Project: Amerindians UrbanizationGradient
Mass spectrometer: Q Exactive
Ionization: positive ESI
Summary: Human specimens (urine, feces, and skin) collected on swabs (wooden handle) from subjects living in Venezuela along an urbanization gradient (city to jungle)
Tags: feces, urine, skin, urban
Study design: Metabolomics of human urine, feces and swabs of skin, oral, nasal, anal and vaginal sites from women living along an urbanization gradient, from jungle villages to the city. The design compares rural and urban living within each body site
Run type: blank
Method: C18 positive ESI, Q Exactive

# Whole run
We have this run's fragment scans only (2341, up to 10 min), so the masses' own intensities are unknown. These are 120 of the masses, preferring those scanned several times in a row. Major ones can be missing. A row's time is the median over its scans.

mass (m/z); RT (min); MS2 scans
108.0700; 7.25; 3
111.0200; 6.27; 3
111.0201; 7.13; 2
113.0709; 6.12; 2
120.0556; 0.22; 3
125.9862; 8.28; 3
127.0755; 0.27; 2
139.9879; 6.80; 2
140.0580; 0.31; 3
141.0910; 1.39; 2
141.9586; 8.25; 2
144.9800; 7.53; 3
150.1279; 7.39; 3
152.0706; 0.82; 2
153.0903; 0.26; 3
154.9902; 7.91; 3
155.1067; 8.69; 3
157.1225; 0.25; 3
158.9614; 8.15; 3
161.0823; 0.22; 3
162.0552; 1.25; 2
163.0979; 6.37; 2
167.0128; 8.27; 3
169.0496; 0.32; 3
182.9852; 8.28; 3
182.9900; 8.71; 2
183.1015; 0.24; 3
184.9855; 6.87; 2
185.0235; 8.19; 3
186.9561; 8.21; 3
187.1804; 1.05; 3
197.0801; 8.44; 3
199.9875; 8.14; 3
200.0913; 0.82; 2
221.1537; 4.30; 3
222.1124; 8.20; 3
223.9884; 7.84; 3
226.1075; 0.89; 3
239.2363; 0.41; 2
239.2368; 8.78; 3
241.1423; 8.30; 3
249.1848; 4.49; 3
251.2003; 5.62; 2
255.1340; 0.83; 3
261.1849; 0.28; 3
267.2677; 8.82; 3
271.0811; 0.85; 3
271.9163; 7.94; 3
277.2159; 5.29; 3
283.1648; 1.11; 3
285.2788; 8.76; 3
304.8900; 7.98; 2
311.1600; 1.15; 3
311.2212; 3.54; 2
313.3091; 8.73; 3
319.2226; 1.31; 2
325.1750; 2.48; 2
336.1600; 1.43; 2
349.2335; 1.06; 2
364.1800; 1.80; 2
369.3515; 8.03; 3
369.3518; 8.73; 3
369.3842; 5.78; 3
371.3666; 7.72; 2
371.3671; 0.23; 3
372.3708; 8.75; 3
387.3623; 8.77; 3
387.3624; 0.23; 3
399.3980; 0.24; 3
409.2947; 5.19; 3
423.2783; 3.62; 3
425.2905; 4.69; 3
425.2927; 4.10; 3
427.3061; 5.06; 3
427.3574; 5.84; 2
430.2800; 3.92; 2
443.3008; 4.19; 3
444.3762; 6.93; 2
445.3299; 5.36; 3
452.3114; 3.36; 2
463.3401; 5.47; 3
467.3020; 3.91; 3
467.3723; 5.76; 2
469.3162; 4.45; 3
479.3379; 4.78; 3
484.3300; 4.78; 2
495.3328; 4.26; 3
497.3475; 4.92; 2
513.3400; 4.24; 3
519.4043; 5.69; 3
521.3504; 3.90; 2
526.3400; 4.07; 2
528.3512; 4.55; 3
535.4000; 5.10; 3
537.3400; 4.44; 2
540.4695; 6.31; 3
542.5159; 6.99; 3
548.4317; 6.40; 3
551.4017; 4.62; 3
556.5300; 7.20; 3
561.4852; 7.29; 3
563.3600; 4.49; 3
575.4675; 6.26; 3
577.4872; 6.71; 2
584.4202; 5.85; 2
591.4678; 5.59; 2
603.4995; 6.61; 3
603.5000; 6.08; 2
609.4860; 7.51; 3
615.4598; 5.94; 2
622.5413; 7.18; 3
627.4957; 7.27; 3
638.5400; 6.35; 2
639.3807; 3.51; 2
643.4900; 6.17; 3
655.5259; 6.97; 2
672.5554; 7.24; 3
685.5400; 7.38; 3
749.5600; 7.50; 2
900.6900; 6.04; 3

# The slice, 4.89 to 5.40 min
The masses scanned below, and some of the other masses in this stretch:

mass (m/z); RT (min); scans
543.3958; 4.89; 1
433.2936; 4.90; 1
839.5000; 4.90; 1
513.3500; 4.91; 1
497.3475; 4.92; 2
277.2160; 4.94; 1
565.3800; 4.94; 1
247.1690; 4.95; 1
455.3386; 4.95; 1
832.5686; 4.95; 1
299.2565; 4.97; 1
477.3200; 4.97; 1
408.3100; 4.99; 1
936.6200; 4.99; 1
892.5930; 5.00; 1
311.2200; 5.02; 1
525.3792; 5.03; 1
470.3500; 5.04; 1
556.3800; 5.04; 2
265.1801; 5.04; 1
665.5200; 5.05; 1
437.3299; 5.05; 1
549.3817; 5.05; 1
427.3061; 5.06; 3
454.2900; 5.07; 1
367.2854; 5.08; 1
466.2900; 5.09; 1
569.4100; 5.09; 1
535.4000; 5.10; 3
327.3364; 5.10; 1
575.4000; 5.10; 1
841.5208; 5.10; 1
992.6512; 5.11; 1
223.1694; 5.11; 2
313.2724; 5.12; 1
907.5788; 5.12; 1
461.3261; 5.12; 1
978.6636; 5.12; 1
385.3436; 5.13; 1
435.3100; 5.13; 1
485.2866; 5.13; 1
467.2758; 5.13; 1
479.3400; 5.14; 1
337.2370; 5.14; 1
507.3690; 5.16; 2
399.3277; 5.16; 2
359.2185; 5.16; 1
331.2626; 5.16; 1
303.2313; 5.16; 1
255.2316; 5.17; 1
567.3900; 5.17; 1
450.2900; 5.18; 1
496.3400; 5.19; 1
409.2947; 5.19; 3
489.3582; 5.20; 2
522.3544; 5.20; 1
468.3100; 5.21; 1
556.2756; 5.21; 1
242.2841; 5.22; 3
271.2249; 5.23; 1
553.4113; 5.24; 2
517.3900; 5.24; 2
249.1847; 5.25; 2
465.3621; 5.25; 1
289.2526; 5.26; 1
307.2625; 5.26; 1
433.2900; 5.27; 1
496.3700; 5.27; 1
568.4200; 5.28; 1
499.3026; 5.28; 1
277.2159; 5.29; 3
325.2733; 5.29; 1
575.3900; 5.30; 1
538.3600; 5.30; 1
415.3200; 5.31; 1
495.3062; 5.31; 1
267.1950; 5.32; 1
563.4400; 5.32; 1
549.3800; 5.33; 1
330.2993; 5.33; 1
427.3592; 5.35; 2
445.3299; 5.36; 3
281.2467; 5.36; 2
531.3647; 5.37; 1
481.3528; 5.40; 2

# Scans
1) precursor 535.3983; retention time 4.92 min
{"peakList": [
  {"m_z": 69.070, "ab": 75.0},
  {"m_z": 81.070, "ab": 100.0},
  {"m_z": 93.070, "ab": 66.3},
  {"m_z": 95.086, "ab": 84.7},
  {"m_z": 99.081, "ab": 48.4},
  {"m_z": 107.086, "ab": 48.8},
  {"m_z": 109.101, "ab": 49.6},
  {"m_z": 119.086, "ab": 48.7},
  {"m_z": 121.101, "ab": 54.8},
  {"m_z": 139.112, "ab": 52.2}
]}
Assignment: Likely formula C32H54O6 ([M+H]+, ion C32H55O6+). Confidence 0.73.
Candidates for C32H54O6 [M+H]+, with the chance of each:
C=CC=CC(C)C1OC(=O)CCC=CC(C)C(O)CC(O)C=CC(C)C(O)C(C)CC(C)CCC(O)C1C, p=0.21
C=CC=CC(C)C(O)C(C)C1CCC(C)CC(C)C(O)C(C)C=CC(O)CC(O)C(C)C=CCCC(=O)O1, p=0.03
none of these, p=0.76
Assigned peaks:
139.112: C9H15O+
119.086: C9H11+
109.101: C8H13+
107.086: C8H11+
99.081: C6H11O+
95.086: C7H11+
93.070: C7H9+
81.070: C6H9+
69.070: C5H9+

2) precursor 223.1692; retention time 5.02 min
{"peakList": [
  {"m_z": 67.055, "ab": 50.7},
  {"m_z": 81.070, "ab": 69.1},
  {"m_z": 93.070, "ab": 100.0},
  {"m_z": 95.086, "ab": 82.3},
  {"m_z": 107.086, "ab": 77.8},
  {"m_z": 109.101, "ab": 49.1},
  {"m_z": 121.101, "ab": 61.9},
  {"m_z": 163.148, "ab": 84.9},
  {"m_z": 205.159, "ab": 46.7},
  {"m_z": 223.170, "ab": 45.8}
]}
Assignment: The ion is C14H23O2+. Confidence 1.00.
Assigned peaks:
223.170: C14H23O2+ precursor
205.159: C14H21O+ (H2O lost)
163.148: C12H19+ (C2H4O2 lost)
109.101: C8H13+
107.086: C8H11+
95.086: C7H11+
93.070: C7H9+
81.070: C6H9+
67.055: C5H7+

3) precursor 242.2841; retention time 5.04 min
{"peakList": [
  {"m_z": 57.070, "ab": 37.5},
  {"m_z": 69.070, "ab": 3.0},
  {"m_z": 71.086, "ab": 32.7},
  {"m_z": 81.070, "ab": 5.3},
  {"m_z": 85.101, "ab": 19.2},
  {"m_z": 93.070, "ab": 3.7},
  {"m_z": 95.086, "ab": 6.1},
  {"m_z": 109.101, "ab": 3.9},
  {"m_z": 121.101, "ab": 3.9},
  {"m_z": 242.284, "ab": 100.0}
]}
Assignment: The ion is C16H36N+. Confidence 1.00. Likely class: Organonitrogen compounds.
Assigned peaks:
242.284: C16H36N+ precursor
85.101: C6H13+
71.086: C5H11+
69.070: C5H9+
57.070: C4H9+

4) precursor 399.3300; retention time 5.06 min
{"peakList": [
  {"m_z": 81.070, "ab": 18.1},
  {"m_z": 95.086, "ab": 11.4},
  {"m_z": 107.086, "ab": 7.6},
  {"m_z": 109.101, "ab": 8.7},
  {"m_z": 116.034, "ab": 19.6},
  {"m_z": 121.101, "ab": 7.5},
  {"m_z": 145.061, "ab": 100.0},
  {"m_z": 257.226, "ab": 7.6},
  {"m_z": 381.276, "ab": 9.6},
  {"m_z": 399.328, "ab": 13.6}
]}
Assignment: Small ions: 145.061 C5H9N2O3+, 116.034 C4H6NO3+, 109.101 C8H13+, 107.086 C8H11+, 95.086 C7H11+, 81.070 C6H9+.

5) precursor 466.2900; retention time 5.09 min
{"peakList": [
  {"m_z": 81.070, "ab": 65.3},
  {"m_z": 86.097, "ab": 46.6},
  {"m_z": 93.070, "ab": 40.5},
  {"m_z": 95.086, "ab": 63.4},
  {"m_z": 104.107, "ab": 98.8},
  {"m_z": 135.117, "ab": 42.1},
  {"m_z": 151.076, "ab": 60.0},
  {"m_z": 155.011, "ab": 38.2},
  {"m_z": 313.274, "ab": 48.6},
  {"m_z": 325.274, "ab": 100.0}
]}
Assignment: Ion formula probably C22H45NO7P+. This scan alone may not settle the call. Confidence 0.85.
Assigned peaks:
325.274: C20H37O3+
313.274: C19H37O3+
155.011: C3H8O5P+
151.076: C9H11O2+
104.107: C5H14NO+
95.086: C7H11+
93.070: C7H9+
86.097: C5H12N+
81.070: C6H9+

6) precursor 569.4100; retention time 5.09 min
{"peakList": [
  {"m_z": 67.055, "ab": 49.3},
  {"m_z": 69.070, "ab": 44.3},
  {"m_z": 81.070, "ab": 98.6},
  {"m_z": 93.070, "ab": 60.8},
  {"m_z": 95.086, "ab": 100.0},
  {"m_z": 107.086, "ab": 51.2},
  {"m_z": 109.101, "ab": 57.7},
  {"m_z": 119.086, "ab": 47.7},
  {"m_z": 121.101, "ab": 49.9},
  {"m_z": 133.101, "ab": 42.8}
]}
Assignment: Candidate ion formulas, none certain: C38H53N2O2+ 0.11. Small ions: 119.086 C9H11+, 109.101 C8H13+, 107.086 C8H11+, 95.086 C7H11+, 93.070 C7H9+, 81.070 C6H9+, 69.070 C5H9+, 67.055 C5H7+.

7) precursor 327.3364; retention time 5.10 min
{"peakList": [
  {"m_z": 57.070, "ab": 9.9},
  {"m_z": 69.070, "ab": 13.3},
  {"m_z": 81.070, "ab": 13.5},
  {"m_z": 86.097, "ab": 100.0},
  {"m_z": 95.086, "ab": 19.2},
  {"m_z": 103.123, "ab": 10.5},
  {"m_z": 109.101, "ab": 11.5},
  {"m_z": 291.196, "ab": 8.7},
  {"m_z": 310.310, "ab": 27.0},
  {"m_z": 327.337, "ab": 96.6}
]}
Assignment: [M+H]+ of C20H42N2O; a weak lead is N-(8-aminooctyl)dodecanamide, CCCCCCCCCCCC(=O)NCCCCCCCCN or something close to it. Confidence 0.50.
Assigned peaks:
327.337: C20H43N2O+ precursor
310.310: C20H40NO+ (NH3 lost)
109.101: C8H13+
103.123: C5H15N2+
95.086: C7H11+
86.097: C5H12N+
81.070: C6H9+
69.070: C5H9+
57.070: C4H9+

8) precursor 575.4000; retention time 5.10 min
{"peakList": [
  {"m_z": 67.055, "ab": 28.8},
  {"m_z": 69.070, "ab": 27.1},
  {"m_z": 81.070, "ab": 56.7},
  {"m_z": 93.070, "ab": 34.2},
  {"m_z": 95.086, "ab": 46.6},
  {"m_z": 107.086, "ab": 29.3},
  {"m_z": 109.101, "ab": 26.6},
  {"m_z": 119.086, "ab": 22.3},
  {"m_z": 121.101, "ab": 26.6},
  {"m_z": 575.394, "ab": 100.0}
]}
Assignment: Small ions: 119.086 C9H11+, 109.101 C8H13+, 107.086 C8H11+, 95.086 C7H11+, 93.070 C7H9+, 81.070 C6H9+, 69.070 C5H9+, 67.055 C5H7+.

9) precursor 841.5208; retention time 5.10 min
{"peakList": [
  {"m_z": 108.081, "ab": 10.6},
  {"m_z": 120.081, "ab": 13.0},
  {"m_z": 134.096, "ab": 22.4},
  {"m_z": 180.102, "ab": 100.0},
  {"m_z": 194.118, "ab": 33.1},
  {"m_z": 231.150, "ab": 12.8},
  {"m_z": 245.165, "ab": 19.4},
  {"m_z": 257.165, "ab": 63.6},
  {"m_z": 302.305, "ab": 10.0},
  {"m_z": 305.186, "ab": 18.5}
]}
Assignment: Small ions: 134.096 C9H12N+, 120.081 C8H10N+, 108.081 C7H10N+.

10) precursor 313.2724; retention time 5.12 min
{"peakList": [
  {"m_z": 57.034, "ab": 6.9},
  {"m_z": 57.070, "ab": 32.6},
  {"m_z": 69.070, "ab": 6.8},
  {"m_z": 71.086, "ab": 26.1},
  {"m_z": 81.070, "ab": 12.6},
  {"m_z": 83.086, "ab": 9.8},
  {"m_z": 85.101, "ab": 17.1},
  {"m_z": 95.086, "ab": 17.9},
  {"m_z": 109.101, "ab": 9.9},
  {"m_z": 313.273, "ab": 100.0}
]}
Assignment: The ion is C19H37O3+. Confidence 1.00. Likely class: Glycerolipids. May be an in-source fragment.
Assigned peaks:
313.273: C19H37O3+ precursor
109.101: C8H13+
95.086: C7H11+
85.101: C6H13+
83.086: C6H11+
81.070: C6H9+
71.086: C5H11+
69.070: C5H9+
57.070: C4H9+
57.034: C3H5O+

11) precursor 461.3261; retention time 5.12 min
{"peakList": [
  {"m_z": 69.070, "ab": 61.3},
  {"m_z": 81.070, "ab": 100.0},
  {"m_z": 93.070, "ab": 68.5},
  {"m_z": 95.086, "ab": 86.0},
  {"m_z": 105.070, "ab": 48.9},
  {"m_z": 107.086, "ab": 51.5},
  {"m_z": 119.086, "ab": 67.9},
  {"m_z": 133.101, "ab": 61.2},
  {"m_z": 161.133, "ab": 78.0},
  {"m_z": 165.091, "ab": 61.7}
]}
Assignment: The ion is C28H45O5+. This scan alone may not settle the call. Confidence 0.91.
Assigned peaks:
165.091: C10H13O2+
161.133: C12H17+
119.086: C9H11+
107.086: C8H11+
105.070: C8H9+
95.086: C7H11+
93.070: C7H9+
81.070: C6H9+
69.070: C5H9+

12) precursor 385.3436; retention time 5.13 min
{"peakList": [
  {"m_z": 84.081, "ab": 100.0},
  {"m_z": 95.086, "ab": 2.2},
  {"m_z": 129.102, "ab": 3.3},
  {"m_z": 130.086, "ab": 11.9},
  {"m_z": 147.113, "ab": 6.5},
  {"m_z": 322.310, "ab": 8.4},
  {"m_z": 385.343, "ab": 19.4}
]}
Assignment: Likely formula C22H44N2O3 ([M+H]+, ion C22H45N2O3+). Confidence 0.99.
Candidates for C22H44N2O3 [M+H]+, with the chance of each:
2-amino-6-(hexadecanoylamino)hexanoic acid, CCCCCCCCCCCCCCCC(=O)NCCCCC(N)C(=O)O, p=0.18
Lys-C16:0, CCCCCCCCCCCCCCCC(=O)NC(CCCCN)C(=O)O, p=0.12
none of these, p=0.70
Assigned peaks:
385.343: C22H45N2O3+ precursor
322.310: C21H40NO+ (CH5NO2 lost)
130.086: C6H12NO2+
84.081: C5H10N+

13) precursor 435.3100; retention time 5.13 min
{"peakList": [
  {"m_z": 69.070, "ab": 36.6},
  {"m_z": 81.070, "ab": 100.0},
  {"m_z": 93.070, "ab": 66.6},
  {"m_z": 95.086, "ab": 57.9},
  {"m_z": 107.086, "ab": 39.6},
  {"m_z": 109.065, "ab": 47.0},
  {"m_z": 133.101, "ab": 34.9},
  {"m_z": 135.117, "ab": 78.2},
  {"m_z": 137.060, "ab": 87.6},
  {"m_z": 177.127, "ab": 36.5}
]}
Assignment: The ion is best explained as C26H43O5+.
Assigned peaks:
177.127: C12H17O+
137.060: C8H9O2+
109.065: C7H9O+
107.086: C8H11+
95.086: C7H11+
93.070: C7H9+
81.070: C6H9+
69.070: C5H9+

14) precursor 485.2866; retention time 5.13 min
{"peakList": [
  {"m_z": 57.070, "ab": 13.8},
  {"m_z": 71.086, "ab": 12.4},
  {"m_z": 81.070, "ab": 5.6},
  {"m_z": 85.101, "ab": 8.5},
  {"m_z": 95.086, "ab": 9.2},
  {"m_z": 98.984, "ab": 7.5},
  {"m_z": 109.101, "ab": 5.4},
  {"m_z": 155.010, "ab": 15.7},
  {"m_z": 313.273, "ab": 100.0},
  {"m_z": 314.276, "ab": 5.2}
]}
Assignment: [M+H]+ of C22H45O9P. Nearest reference: LPG 16:0; the fit is partial. Branching and the place of the chain on the backbone are not determined.
Assigned peaks:
313.273: C19H37O3+
155.010: C3H8O5P+
109.101: C8H13+

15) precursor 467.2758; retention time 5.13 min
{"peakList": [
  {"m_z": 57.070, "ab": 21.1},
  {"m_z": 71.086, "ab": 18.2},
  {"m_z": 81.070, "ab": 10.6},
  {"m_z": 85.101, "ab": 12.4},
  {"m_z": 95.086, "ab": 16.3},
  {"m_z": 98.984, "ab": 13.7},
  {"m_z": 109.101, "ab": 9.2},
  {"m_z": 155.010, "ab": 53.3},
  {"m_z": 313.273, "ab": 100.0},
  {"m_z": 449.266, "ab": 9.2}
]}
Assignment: Appears at about the same time as scan 14, and together they fit one molecule, C22H45O9P, as [M+H]+ there and [M+H-H2O]+ here. The ion is then C22H44O8P+.
Assigned peaks:
449.266: C22H42O7P+ (H2O lost)
313.273: C19H37O3+
155.010: C3H8O5P+
109.101: C8H13+
98.984: H4O4P+
95.086: C7H11+
85.101: C6H13+
81.070: C6H9+
71.086: C5H11+
57.070: C4H9+

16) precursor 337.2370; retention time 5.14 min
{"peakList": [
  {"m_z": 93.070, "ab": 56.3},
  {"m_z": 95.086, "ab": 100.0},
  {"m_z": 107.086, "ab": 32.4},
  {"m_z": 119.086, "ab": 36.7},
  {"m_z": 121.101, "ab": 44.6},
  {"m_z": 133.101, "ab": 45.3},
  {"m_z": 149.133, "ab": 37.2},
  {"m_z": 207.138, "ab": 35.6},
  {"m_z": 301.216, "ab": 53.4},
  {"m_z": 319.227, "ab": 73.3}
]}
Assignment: The ion is C20H33O4+. Confidence 1.00.
Assigned peaks:
319.227: C20H31O3+ (H2O lost)
301.216: C20H29O2+ (2 H2O lost)
207.138: C13H19O2+
149.133: C11H17+
119.086: C9H11+
107.086: C8H11+
95.086: C7H11+
93.070: C7H9+

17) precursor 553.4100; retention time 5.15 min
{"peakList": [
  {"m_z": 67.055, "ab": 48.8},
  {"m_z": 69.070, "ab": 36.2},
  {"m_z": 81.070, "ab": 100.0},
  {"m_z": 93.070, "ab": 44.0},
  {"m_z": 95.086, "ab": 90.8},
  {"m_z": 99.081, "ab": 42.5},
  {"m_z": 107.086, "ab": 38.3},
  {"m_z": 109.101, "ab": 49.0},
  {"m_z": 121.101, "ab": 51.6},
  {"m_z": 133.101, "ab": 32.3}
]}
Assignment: Ion formula probably C32H57O7+. This ion alone may not settle the call. Confidence 0.87.
Assigned peaks:
109.101: C8H13+
107.086: C8H11+
99.081: C6H11O+
95.086: C7H11+
93.070: C7H9+
81.070: C6H9+
69.070: C5H9+
67.055: C5H7+

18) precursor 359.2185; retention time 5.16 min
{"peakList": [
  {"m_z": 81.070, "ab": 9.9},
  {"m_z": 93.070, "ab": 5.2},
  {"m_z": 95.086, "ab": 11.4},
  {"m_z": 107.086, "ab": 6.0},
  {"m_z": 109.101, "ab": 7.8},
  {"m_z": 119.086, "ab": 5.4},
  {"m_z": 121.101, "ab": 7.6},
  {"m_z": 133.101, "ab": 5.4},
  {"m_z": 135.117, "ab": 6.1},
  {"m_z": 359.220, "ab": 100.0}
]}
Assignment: Ion formula probably C20H32NaO4+. Confidence 0.77.
Assigned peaks:
359.220: C20H32NaO4+ precursor
119.086: C9H11+
109.101: C8H13+
107.086: C8H11+
95.086: C7H11+
93.070: C7H9+
81.070: C6H9+

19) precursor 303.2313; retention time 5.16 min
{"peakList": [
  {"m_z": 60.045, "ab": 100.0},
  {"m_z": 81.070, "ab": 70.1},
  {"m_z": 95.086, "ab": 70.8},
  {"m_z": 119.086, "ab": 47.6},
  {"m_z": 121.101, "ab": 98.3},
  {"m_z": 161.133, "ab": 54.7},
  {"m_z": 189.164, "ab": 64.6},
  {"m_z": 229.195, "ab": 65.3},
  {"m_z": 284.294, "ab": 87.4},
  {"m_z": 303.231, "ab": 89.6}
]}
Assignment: The ion is C20H31O2+. Confidence 1.00.
Assigned peaks:
303.231: C20H31O2+ precursor
229.195: C17H25+ (C3H6O2 lost)
189.164: C14H21+
161.133: C12H17+
119.086: C9H11+
95.086: C7H11+
81.070: C6H9+

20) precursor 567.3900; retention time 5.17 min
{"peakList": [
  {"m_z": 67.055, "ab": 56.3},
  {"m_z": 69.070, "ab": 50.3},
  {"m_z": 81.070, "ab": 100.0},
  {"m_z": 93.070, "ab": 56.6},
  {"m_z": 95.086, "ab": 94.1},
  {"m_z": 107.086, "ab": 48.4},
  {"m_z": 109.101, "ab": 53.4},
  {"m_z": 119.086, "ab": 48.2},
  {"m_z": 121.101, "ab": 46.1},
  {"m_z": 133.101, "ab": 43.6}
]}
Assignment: Small ions: 119.086 C9H11+, 109.101 C8H13+, 107.086 C8H11+, 95.086 C7H11+, 93.070 C7H9+, 81.070 C6H9+, 69.070 C5H9+, 67.055 C5H7+.

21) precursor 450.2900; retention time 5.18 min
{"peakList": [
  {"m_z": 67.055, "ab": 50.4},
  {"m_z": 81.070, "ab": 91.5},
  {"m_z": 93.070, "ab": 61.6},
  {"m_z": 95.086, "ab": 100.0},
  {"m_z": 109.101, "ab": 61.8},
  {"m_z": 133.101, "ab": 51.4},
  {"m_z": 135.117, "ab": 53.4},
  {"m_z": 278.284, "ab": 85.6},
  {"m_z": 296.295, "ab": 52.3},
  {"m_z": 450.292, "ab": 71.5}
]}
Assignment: Candidate ion formulas, none certain: C22H44NO6S+ 0.20. Small ions: 109.101 C8H13+, 95.086 C7H11+, 93.070 C7H9+, 81.070 C6H9+, 67.055 C5H7+.

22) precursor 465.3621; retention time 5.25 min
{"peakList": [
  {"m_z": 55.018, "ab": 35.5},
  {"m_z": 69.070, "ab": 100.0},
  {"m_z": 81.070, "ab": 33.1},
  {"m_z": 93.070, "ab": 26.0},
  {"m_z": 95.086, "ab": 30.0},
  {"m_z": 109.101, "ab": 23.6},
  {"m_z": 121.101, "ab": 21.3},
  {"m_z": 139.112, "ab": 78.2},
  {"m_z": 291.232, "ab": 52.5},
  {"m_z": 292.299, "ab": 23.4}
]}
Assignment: Small ions: 109.101 C8H13+, 95.086 C7H11+, 93.070 C7H9+, 81.070 C6H9+, 69.070 C5H9+, 55.018 C3H3O+.

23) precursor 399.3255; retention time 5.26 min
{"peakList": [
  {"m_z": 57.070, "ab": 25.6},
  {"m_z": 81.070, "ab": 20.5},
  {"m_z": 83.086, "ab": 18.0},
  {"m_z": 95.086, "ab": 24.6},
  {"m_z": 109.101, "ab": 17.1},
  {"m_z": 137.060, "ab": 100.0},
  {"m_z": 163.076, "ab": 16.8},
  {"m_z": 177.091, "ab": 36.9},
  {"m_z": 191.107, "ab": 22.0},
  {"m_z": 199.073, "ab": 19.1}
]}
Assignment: Likely formula C27H42O2 ([M+H]+, ion C27H43O2+). Confidence 0.71.
Assigned peaks:
191.107: C12H15O2+
177.091: C11H13O2+
163.076: C10H11O2+
137.060: C8H9O2+
109.101: C8H13+
95.086: C7H11+
83.086: C6H11+
81.070: C6H9+
57.070: C4H9+

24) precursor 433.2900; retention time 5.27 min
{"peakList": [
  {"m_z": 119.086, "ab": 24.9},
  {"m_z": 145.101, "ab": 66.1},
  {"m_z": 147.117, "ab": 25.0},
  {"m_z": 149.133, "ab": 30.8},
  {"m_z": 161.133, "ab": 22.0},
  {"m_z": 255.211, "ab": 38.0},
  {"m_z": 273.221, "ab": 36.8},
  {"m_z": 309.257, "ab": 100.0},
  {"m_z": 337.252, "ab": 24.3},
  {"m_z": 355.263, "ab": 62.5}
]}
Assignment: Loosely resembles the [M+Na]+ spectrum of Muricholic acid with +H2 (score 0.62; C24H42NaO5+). Candidate ion formulas, none certain: C25H41N2O2S+ 0.18. Small ions: 161.133 C12H17+, 149.133 C11H17+, 145.101 C11H13+, 119.086 C9H11+.

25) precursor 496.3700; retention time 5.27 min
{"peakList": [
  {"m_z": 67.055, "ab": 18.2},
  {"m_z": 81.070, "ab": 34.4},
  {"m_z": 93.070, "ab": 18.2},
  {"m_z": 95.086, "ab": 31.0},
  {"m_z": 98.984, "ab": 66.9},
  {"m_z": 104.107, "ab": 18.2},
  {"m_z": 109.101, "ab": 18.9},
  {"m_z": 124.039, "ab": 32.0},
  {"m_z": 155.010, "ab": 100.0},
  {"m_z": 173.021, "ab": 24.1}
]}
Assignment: Small ions: 109.101 C8H13+, 104.107 C5H14NO+, 95.086 C7H11+, 93.070 C7H9+, 81.070 C6H9+, 67.055 C5H7+. Often a marker: 104.107 (choline); isomers are possible.

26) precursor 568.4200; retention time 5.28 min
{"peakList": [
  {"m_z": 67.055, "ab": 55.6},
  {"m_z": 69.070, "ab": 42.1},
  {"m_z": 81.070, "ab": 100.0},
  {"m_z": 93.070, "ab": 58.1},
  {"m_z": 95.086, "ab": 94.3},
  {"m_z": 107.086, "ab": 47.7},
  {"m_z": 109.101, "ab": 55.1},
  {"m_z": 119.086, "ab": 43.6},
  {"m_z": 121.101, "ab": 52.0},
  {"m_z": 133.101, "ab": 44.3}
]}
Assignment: Ion formula probably C32H58NO7+. Confidence 0.70.
Assigned peaks:
119.086: C9H11+
109.101: C8H13+
107.086: C8H11+
95.086: C7H11+
93.070: C7H9+
81.070: C6H9+
69.070: C5H9+
67.055: C5H7+

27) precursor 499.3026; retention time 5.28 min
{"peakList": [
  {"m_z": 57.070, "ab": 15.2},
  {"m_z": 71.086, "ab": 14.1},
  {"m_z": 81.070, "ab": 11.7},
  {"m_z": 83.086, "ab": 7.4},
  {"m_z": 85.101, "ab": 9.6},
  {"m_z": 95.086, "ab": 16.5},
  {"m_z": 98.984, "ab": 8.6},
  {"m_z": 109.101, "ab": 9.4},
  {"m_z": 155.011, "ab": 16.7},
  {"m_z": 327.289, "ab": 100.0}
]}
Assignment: Tentatively the lipid LPG 17:0 (C23H47O9P, [M+H]+). Confidence 0.65.
Assigned peaks:
327.289: C20H39O3+
155.011: C3H8O5P+
109.101: C8H13+
98.984: H4O4P+
95.086: C7H11+
85.101: C6H13+
83.086: C6H11+
81.070: C6H9+
71.086: C5H11+
57.070: C4H9+

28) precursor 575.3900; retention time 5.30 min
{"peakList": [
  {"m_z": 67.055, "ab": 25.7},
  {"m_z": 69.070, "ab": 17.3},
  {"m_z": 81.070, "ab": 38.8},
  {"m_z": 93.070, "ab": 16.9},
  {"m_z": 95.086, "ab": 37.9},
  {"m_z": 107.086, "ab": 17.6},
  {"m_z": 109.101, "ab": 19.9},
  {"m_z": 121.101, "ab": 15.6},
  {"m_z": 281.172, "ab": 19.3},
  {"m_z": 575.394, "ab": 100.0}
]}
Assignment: Candidate ion formulas, none certain: C29H55N2O9+ 0.40. Small ions: 109.101 C8H13+, 107.086 C8H11+, 95.086 C7H11+, 93.070 C7H9+, 81.070 C6H9+, 69.070 C5H9+, 67.055 C5H7+.

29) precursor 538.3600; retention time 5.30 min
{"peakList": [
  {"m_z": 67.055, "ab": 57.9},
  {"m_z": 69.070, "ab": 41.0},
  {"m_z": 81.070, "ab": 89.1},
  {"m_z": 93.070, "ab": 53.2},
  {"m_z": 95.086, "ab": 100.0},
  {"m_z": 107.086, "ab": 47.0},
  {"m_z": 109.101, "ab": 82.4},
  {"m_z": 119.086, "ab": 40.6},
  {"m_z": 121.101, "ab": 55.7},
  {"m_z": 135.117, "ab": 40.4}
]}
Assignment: Candidate ion formulas, none certain: C26H52NO10+ 0.28. Small ions: 119.086 C9H11+, 109.101 C8H13+, 107.086 C8H11+, 95.086 C7H11+, 93.070 C7H9+, 81.070 C6H9+, 69.070 C5H9+, 67.055 C5H7+.

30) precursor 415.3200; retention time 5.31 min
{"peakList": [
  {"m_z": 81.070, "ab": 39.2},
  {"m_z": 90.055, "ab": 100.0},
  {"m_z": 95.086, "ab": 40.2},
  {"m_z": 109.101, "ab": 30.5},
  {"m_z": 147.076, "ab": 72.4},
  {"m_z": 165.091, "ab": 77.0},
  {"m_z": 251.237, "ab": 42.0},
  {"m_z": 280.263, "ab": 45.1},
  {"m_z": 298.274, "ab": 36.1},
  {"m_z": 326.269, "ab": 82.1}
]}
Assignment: The ion is C27H43O3+. This scan alone may not settle the call. Confidence 0.97.
Assigned peaks:
251.237: C17H31O+
165.091: C10H13O2+
109.101: C8H13+
95.086: C7H11+
81.070: C6H9+

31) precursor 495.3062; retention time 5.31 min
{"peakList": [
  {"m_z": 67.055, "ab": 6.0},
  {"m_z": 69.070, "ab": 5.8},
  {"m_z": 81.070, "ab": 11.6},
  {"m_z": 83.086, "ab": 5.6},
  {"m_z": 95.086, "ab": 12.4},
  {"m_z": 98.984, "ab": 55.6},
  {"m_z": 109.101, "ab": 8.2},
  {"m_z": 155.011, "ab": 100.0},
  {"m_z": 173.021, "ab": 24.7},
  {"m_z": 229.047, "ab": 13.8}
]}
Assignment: Likely formula C24H47O8P ([M+H]+, ion C24H48O8P+). Confidence 0.99. Likely class: Glycerophospholipids.
Assigned peaks:
229.047: C6H14O7P+
173.021: C3H10O6P+
155.011: C3H8O5P+
109.101: C8H13+
98.984: H4O4P+
95.086: C7H11+
83.086: C6H11+
81.070: C6H9+
69.070: C5H9+
67.055: C5H7+

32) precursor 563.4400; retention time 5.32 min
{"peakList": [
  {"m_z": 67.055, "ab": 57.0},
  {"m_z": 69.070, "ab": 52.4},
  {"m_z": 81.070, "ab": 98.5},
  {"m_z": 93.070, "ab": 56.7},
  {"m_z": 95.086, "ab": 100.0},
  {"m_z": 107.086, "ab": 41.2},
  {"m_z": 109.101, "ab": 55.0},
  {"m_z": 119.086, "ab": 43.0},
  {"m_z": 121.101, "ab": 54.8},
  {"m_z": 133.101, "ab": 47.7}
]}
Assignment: Candidate ion formulas, none certain: C33H59N2O5+ 0.14; C31H64O6P+ 0.13. Small ions: 119.086 C9H11+, 109.101 C8H13+, 107.086 C8H11+, 95.086 C7H11+, 93.070 C7H9+, 81.070 C6H9+, 69.070 C5H9+, 67.055 C5H7+.

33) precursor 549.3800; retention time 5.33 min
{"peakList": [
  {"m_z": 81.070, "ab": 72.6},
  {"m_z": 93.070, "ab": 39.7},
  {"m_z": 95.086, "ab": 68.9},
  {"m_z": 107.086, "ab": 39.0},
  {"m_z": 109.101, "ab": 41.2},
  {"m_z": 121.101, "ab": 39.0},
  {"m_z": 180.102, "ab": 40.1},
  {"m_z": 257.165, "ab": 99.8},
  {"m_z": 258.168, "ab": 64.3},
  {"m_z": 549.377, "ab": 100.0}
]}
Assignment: Ion formula probably C32H53O7+. This ion alone may not settle the call. Confidence 0.88.
Assigned peaks:
549.377: C32H53O7+ precursor
109.101: C8H13+
107.086: C8H11+
95.086: C7H11+
93.070: C7H9+
81.070: C6H9+

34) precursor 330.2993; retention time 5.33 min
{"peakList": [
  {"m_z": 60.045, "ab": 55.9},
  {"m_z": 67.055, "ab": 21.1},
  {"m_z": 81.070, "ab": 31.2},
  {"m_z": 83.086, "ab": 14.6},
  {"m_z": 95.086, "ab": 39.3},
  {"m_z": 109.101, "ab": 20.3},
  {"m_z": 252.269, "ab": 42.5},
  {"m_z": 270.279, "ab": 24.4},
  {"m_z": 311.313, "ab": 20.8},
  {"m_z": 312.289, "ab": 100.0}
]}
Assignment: Likely formula C19H39NO3 ([M+H]+, ion C19H40NO3+). Confidence 0.95.
Assigned peaks:
312.289: C19H38NO2+ (H2O lost)
270.279: C17H36NO+ (C2H4O2 lost)
252.269: C17H34N+ (C2H6O3 lost)
109.101: C8H13+
95.086: C7H11+
83.086: C6H11+
81.070: C6H9+
67.055: C5H7+
60.045: C2H6NO+

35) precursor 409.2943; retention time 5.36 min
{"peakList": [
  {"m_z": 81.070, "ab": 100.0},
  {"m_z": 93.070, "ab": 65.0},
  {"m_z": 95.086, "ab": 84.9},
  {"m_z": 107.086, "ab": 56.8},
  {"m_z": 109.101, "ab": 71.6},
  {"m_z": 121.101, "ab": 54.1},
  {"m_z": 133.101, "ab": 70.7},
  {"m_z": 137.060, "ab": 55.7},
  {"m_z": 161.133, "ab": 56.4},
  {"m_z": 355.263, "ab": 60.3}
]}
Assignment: Likely formula C24H40O5 ([M+H]+, ion C24H41O5+). Confidence 0.73.
Assigned peaks:
355.263: C24H35O2+ (3 H2O lost)
161.133: C12H17+
137.060: C8H9O2+
109.101: C8H13+
107.086: C8H11+
95.086: C7H11+
93.070: C7H9+
81.070: C6H9+

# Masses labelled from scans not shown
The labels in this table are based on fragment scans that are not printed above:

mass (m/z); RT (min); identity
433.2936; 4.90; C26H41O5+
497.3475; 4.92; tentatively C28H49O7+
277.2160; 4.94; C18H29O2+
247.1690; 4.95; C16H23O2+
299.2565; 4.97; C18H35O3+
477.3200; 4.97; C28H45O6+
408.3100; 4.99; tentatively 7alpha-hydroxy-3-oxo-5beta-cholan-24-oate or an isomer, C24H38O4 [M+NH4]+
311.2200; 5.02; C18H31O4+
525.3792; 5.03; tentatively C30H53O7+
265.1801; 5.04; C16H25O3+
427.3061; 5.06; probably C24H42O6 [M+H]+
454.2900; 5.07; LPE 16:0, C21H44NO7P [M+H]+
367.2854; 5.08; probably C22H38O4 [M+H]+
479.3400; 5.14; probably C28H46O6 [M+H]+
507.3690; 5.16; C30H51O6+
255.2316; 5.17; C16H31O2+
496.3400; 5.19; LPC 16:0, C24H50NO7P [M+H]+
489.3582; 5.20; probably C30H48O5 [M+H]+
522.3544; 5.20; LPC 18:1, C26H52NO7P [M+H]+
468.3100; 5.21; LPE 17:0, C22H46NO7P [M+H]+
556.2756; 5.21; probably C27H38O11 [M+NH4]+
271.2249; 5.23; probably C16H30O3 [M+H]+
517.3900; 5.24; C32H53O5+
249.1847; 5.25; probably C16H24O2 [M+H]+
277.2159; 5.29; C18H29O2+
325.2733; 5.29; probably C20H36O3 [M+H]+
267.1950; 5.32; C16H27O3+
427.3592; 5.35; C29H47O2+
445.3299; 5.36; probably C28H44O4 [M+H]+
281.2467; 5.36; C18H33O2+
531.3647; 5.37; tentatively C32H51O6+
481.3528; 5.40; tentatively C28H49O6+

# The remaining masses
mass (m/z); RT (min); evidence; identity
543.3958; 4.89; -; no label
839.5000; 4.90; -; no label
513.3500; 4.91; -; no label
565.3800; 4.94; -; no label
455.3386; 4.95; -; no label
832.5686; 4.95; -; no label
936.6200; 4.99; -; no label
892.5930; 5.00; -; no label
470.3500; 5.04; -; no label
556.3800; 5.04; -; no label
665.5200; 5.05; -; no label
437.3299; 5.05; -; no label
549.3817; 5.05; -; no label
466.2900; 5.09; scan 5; tentatively C22H45NO7P+
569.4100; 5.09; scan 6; no label
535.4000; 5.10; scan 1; probably C32H54O6 [M+H]+
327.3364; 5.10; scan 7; tentatively N-(8-aminooctyl)dodecanamide or an isomer, C20H42N2O [M+H]+
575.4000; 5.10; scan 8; no label
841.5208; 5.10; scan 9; no label
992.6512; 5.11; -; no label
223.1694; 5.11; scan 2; C14H23O2+
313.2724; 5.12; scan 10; C19H37O3+
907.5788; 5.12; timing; probably [2M+H]+ of the molecule that gives 454.2900 (LPE 16:0)
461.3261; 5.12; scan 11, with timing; probably [M+H-H2O]+ of the molecule that gives 479.3400 (C28H46O6)
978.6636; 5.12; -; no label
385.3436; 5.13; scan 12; probably C22H44N2O3 [M+H]+
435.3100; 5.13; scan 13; C26H43O5+
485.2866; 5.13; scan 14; tentatively LPG 16:0 or an isomer, C22H45O9P [M+H]+
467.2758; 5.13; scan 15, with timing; probably [M+H-H2O]+ of the molecule that gives 485.2866 (tentatively LPG 16:0 or an isomer)
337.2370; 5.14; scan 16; C20H33O4+
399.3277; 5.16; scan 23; probably C27H42O2 [M+H]+
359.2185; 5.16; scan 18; tentatively C20H32NaO4+
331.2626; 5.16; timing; probably [M+H-2H2O]+ of the molecule that gives 367.2854 (C22H38O4)
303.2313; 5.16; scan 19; C20H31O2+
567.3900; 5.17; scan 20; no label
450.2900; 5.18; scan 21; no label
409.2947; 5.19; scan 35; probably C24H40O5 [M+H]+
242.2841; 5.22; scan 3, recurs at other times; C16H36N+ (perhaps background, or a peak's tail)
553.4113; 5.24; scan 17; tentatively C32H57O7+
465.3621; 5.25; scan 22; no label
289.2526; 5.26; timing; probably [M+H-2H2O]+ of the molecule that gives 325.2733 (C20H36O3)
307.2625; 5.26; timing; probably [M+H-H2O]+ of the molecule that gives 325.2733 (C20H36O3)
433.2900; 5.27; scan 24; no label
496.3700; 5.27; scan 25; no label
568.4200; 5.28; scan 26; tentatively C32H58NO7+
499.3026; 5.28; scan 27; tentatively LPG 17:0, C23H47O9P [M+H]+
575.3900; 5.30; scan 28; no label
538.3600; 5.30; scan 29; no label
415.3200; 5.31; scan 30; probably C27H43O3+
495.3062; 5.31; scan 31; probably C24H47O8P [M+H]+
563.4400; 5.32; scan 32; no label
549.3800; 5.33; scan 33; tentatively C32H53O7+
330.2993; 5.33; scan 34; probably C19H39NO3 [M+H]+

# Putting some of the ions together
- At 5.07 min, 2 masses probably come from one molecule, LPE 16:0 (C21H44NO7P): 454.2900 [M+H]+ and 907.5788 [2M+H]+.
- At 5.08 min, 2 masses probably come from one molecule, C22H38O4: 367.2854 [M+H]+ and 331.2626 [M+H-2H2O]+.
- At 5.13 min, 2 masses probably come from one molecule, tentatively LPG 16:0 or an isomer (C22H45O9P): 485.2866 [M+H]+ and 467.2758 [M+H-H2O]+.
- At 5.14 min, 2 masses probably come from one molecule, C28H46O6: 479.3400 [M+H]+ and 461.3261 [M+H-H2O]+.
- At 5.29 min, 3 masses probably come from one molecule, C20H36O3: 325.2733 [M+H]+, 307.2625 [M+H-H2O]+ and 289.2526 [M+H-2H2O]+.